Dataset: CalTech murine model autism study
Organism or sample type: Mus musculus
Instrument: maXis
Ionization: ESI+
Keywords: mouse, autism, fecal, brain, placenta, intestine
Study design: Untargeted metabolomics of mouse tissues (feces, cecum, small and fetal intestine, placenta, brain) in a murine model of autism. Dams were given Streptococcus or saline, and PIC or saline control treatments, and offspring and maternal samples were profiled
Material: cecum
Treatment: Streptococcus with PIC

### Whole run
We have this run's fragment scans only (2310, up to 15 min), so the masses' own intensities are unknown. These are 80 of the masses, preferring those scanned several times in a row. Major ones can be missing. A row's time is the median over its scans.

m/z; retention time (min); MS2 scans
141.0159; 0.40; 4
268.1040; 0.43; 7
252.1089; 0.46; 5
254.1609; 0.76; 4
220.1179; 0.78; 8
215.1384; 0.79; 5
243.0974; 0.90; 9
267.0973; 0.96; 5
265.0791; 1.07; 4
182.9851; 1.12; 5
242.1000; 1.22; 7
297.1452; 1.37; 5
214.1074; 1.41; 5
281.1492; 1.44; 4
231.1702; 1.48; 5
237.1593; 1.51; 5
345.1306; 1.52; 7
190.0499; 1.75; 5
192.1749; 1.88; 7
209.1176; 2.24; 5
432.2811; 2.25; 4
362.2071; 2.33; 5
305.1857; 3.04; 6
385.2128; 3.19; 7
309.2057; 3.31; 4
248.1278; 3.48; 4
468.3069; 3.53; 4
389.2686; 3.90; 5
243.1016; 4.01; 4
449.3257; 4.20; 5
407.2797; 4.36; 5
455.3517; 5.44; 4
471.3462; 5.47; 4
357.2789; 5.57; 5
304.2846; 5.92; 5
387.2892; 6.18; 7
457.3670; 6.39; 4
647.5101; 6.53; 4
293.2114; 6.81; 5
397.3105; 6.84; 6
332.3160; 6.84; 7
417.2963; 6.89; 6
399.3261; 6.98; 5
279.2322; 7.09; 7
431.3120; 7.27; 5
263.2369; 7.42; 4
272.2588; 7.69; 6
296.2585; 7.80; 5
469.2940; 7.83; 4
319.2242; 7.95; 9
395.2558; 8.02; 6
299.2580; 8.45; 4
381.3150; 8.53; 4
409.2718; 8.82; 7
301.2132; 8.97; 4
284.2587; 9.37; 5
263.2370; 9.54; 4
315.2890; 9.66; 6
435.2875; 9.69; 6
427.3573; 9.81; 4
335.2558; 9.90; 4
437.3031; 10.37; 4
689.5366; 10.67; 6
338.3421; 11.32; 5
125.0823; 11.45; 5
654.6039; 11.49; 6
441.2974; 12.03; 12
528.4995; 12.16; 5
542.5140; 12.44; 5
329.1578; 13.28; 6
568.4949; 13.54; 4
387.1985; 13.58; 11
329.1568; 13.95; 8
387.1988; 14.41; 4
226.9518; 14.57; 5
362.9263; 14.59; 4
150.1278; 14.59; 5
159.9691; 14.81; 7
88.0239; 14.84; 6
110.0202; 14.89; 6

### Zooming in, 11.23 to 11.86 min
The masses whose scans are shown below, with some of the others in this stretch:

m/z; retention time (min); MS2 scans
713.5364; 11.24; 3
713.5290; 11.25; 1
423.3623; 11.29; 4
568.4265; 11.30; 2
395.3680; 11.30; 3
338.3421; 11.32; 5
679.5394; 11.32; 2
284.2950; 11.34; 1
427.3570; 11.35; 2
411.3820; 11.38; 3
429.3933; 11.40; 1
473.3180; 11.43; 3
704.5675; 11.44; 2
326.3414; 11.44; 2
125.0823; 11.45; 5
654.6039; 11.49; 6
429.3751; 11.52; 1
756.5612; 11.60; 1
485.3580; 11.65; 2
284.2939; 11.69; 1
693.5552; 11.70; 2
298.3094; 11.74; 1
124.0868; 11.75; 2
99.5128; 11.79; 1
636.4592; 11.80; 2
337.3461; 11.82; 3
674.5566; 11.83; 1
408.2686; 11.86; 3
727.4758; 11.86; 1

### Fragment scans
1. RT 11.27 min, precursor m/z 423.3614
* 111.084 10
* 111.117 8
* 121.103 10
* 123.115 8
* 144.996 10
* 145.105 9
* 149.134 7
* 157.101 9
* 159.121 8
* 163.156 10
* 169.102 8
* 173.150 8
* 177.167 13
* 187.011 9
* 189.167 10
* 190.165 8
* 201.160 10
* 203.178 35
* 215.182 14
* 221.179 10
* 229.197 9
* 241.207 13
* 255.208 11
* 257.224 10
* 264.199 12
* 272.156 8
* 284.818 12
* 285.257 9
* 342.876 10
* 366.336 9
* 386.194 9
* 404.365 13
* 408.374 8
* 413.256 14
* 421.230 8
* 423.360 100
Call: Best ion formula, uncertain: C30H47O+. Some main peaks are unassigned, so the spectrum may be mixed.

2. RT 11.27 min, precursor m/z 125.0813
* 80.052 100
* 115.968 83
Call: Best ion formula, uncertain: C5H9N4+. This scan alone may not settle the call.

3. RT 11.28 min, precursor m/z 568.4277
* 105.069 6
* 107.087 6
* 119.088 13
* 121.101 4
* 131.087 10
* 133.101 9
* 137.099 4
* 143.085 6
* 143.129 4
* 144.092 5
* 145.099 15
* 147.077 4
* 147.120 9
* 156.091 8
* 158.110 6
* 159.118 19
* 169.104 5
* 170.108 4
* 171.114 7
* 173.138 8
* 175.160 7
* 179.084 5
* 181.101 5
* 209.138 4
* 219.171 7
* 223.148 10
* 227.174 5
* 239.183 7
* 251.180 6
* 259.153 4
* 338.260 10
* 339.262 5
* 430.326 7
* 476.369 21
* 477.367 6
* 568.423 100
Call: Precursor loses C3H9NO2 to 477.367. Low-mass fragments fit 159.118 C12H15+, 133.101 C10H13+, 131.087 C10H11+, 121.101 C9H13+, 107.087 C8H11+. Formula: undetermined. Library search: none.

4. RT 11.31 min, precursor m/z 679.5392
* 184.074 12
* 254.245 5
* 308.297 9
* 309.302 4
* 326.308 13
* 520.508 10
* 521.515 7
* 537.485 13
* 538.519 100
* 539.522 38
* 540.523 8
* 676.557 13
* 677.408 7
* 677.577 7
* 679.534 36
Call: Composition C36H76N2O7P+; not identified further. (p = 0.98). Class: Organic phosphoric acids and derivatives.
Peaks:
184.074 = C5H15NO4P+
308.297 = C20H38NO+
326.308 = C20H40NO2+
520.508 = C34H66NO2+
537.485 = C34H65O4+
538.519 = C34H68NO3+
679.534 = precursor

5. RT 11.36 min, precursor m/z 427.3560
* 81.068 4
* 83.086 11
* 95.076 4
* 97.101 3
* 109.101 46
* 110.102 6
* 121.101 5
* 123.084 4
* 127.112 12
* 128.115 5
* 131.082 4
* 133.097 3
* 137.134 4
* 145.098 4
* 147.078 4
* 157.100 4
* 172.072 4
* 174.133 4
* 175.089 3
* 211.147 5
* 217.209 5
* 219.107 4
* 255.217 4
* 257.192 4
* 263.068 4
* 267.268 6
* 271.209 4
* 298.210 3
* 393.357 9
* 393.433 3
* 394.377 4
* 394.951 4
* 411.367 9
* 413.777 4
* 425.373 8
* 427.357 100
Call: Composition C29H47O2+; not identified further. (p = 0.92). Class: Steroids and steroid derivatives.
Peaks:
83.086 = C6H11+
97.101 = C7H13+
109.101 = C8H13+
121.101 = C9H13+
127.112 = C8H15O+
157.100 = C12H13+
211.147 = C16H19+
267.268 = C18H35O+
427.357 = precursor

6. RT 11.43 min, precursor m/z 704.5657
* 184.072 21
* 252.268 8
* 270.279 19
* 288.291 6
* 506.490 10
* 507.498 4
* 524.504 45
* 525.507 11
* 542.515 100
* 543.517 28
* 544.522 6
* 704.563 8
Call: C39H78NO9+; most likely C39H77NO9 as [M+H]+. No structure assigned. (p = 0.92). Class: Sphingolipids.
Peaks:
252.268 = C17H34N+
270.279 = C17H36NO+
288.291 = C17H38NO2+
506.490 = C33H64NO2+
524.504 = C33H66NO3+
542.515 = C33H68NO4+
704.563 = precursor

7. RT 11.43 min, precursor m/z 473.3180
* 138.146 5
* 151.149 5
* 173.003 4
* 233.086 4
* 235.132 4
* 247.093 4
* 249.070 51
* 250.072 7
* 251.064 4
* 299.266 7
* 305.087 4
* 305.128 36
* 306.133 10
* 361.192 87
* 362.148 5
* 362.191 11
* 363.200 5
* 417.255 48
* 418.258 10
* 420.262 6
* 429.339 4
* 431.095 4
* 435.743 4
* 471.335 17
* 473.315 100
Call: C29H46O3P+; most likely C29H45O3P as [M+H]+. No structure assigned. (p = 0.90). Class: Benzene and substituted derivatives.
Peaks:
151.149 = C11H19+
305.128 = C17H22O3P+
361.192 = C21H30O3P+
417.255 = C25H38O3P+
473.315 = precursor
Candidates for C29H45O3P [M+H]+, with the chance of each:
CC(C)(C)c1ccc(OP(C)(=O)Oc2ccc(C(C)(C)C)cc2C(C)(C)C)c(C(C)(C)C)c1: 0.25
bis(2,4-ditert-butylphenyl) methyl phosphite, COP(Oc1ccc(C(C)(C)C)cc1C(C)(C)C)Oc1ccc(C(C)(C)C)cc1C(C)(C)C: 0.14
Cc1cc(C(C)(C)C)c(OP(O)Oc2ccc(C(C)(C)C)cc2C(C)(C)C)c(C(C)(C)C)c1: 0.11
not listed: 0.50

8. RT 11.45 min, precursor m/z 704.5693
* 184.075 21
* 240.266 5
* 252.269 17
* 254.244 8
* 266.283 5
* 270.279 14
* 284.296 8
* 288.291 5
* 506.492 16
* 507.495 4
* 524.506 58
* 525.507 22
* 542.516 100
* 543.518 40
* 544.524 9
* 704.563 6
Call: C39H78NO9+; most likely C39H77NO9 as [M+H]+. No structure assigned. (p = 0.92). Class: Sphingolipids.
Peaks:
252.269 = C17H34N+
266.283 = C18H36N+
270.279 = C17H36NO+
284.296 = C18H38NO+
288.291 = C17H38NO2+
506.492 = C33H64NO2+
524.506 = C33H66NO3+
542.516 = C33H68NO4+

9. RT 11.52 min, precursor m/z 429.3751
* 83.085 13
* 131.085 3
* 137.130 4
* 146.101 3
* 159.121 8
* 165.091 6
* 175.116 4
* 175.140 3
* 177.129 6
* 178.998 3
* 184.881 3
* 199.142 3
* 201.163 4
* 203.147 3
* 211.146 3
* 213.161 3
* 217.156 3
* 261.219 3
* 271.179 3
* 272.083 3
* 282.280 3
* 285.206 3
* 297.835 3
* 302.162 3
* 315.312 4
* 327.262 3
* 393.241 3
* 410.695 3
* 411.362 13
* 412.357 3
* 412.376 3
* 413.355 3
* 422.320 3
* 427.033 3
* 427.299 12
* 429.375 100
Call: Best ion formula, uncertain: C29H49O2+. This scan alone may not settle the call.

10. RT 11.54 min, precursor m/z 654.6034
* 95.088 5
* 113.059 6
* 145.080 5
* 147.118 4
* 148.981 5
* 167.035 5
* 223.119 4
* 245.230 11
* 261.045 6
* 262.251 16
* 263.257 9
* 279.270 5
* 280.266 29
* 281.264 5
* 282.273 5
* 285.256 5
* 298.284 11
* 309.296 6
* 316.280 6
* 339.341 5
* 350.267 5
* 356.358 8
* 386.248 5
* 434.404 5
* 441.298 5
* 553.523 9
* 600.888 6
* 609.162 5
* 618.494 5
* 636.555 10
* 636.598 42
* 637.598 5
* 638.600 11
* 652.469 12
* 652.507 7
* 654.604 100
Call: A weak lead: Cer 40:1;O4, C40H79NO5, [M+H]+.

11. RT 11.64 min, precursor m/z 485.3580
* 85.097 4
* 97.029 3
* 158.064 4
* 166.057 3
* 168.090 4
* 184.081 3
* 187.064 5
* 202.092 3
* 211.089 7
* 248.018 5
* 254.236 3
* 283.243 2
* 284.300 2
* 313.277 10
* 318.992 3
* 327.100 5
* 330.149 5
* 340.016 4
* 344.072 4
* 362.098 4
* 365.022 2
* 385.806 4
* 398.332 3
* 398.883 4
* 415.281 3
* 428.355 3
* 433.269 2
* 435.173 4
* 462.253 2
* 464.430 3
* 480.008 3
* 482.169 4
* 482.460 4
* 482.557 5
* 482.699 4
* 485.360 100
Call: Best ion formula, uncertain: C29H50NaO4+. This ion alone may not settle the call.

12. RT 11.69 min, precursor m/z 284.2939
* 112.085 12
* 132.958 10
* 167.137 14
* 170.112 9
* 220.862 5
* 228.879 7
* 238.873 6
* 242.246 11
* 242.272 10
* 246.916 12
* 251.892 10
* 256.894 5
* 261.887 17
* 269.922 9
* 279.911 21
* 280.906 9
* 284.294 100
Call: Best ion formula, uncertain: C18H38NO+. This scan alone may not settle the call.

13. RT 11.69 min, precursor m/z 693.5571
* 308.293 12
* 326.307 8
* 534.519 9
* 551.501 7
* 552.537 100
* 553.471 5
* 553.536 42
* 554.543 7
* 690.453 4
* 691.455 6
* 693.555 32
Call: Probably PE-Cer 35:0;O3, C37H77N2O7P, as [M+H]+. (p = 0.89).
Peaks:
308.293 = C20H38NO+
326.307 = C20H40NO2+
551.501 = C35H67O4+
552.537 = C35H70NO3+
693.555 = precursor

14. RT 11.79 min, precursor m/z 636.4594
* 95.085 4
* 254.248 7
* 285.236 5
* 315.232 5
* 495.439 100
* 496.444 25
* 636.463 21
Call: [M+H]+ of PE 28:0, C33H66NO8P (rule-based lipid annotation).
Peaks:
95.085 = C7H11+
254.248 = C16H32NO+
315.232 = C21H31O2+
495.439 = C31H59O4+
636.463 = precursor

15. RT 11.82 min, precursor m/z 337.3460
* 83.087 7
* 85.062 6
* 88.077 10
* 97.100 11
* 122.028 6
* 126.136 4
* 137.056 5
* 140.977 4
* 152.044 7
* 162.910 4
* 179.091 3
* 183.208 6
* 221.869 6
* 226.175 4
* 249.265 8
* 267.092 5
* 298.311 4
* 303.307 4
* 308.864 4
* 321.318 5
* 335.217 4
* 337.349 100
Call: Best ion formula, uncertain: C23H45O+. This scan alone may not settle the call.

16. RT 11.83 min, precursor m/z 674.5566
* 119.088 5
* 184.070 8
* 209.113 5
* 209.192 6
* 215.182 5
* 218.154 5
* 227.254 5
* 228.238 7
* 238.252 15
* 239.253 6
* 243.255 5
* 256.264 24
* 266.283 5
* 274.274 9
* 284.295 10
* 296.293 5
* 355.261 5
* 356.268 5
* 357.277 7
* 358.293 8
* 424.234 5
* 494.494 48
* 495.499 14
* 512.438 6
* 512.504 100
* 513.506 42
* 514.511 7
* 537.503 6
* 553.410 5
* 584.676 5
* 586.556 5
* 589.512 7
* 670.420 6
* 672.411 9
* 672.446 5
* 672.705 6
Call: C38H76NO8+; most likely C38H75NO8 as [M+H]+. No structure assigned. (p = 0.82).
Peaks:
218.154 = C14H20NO+
238.252 = C16H32N+
256.264 = C16H34NO+
266.283 = C18H36N+
274.274 = C16H36NO2+
284.295 = C18H38NO+
296.293 = C19H38NO+
355.261 = C24H35O2+
357.277 = C24H37O2+
358.293 = C20H40NO4+
494.494 = C32H64NO2+
512.504 = C32H66NO3+

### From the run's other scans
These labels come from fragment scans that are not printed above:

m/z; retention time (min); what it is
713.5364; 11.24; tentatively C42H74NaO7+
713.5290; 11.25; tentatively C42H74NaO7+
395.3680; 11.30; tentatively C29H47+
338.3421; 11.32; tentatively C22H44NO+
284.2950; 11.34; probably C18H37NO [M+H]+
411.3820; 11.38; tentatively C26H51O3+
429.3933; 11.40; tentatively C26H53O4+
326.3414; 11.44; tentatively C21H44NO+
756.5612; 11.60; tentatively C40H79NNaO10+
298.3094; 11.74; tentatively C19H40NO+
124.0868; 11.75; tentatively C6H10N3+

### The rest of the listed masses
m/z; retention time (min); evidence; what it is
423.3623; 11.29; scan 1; tentatively C30H47O+ (the spectrum may be mixed)
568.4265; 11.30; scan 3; unknown
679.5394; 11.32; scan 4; C36H76N2O7P+
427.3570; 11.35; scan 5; C29H47O2+
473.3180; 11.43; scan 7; probably C29H45O3P [M+H]+
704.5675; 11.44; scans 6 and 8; probably C39H77NO9 [M+H]+
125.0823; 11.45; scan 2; tentatively C5H9N4+
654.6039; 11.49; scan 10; tentatively Cer 40:1;O4, C40H79NO5 [M+H]+
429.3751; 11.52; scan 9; tentatively C29H49O2+
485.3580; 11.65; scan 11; tentatively C29H50NaO4+
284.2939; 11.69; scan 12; tentatively C18H38NO+
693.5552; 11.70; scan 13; likely PE-Cer 35:0;O3, C37H77N2O7P [M+H]+
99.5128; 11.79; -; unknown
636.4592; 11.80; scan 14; PE 28:0, C33H66NO8P [M+H]+
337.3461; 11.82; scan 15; tentatively C23H45O+
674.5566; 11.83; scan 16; probably C38H75NO8 [M+H]+
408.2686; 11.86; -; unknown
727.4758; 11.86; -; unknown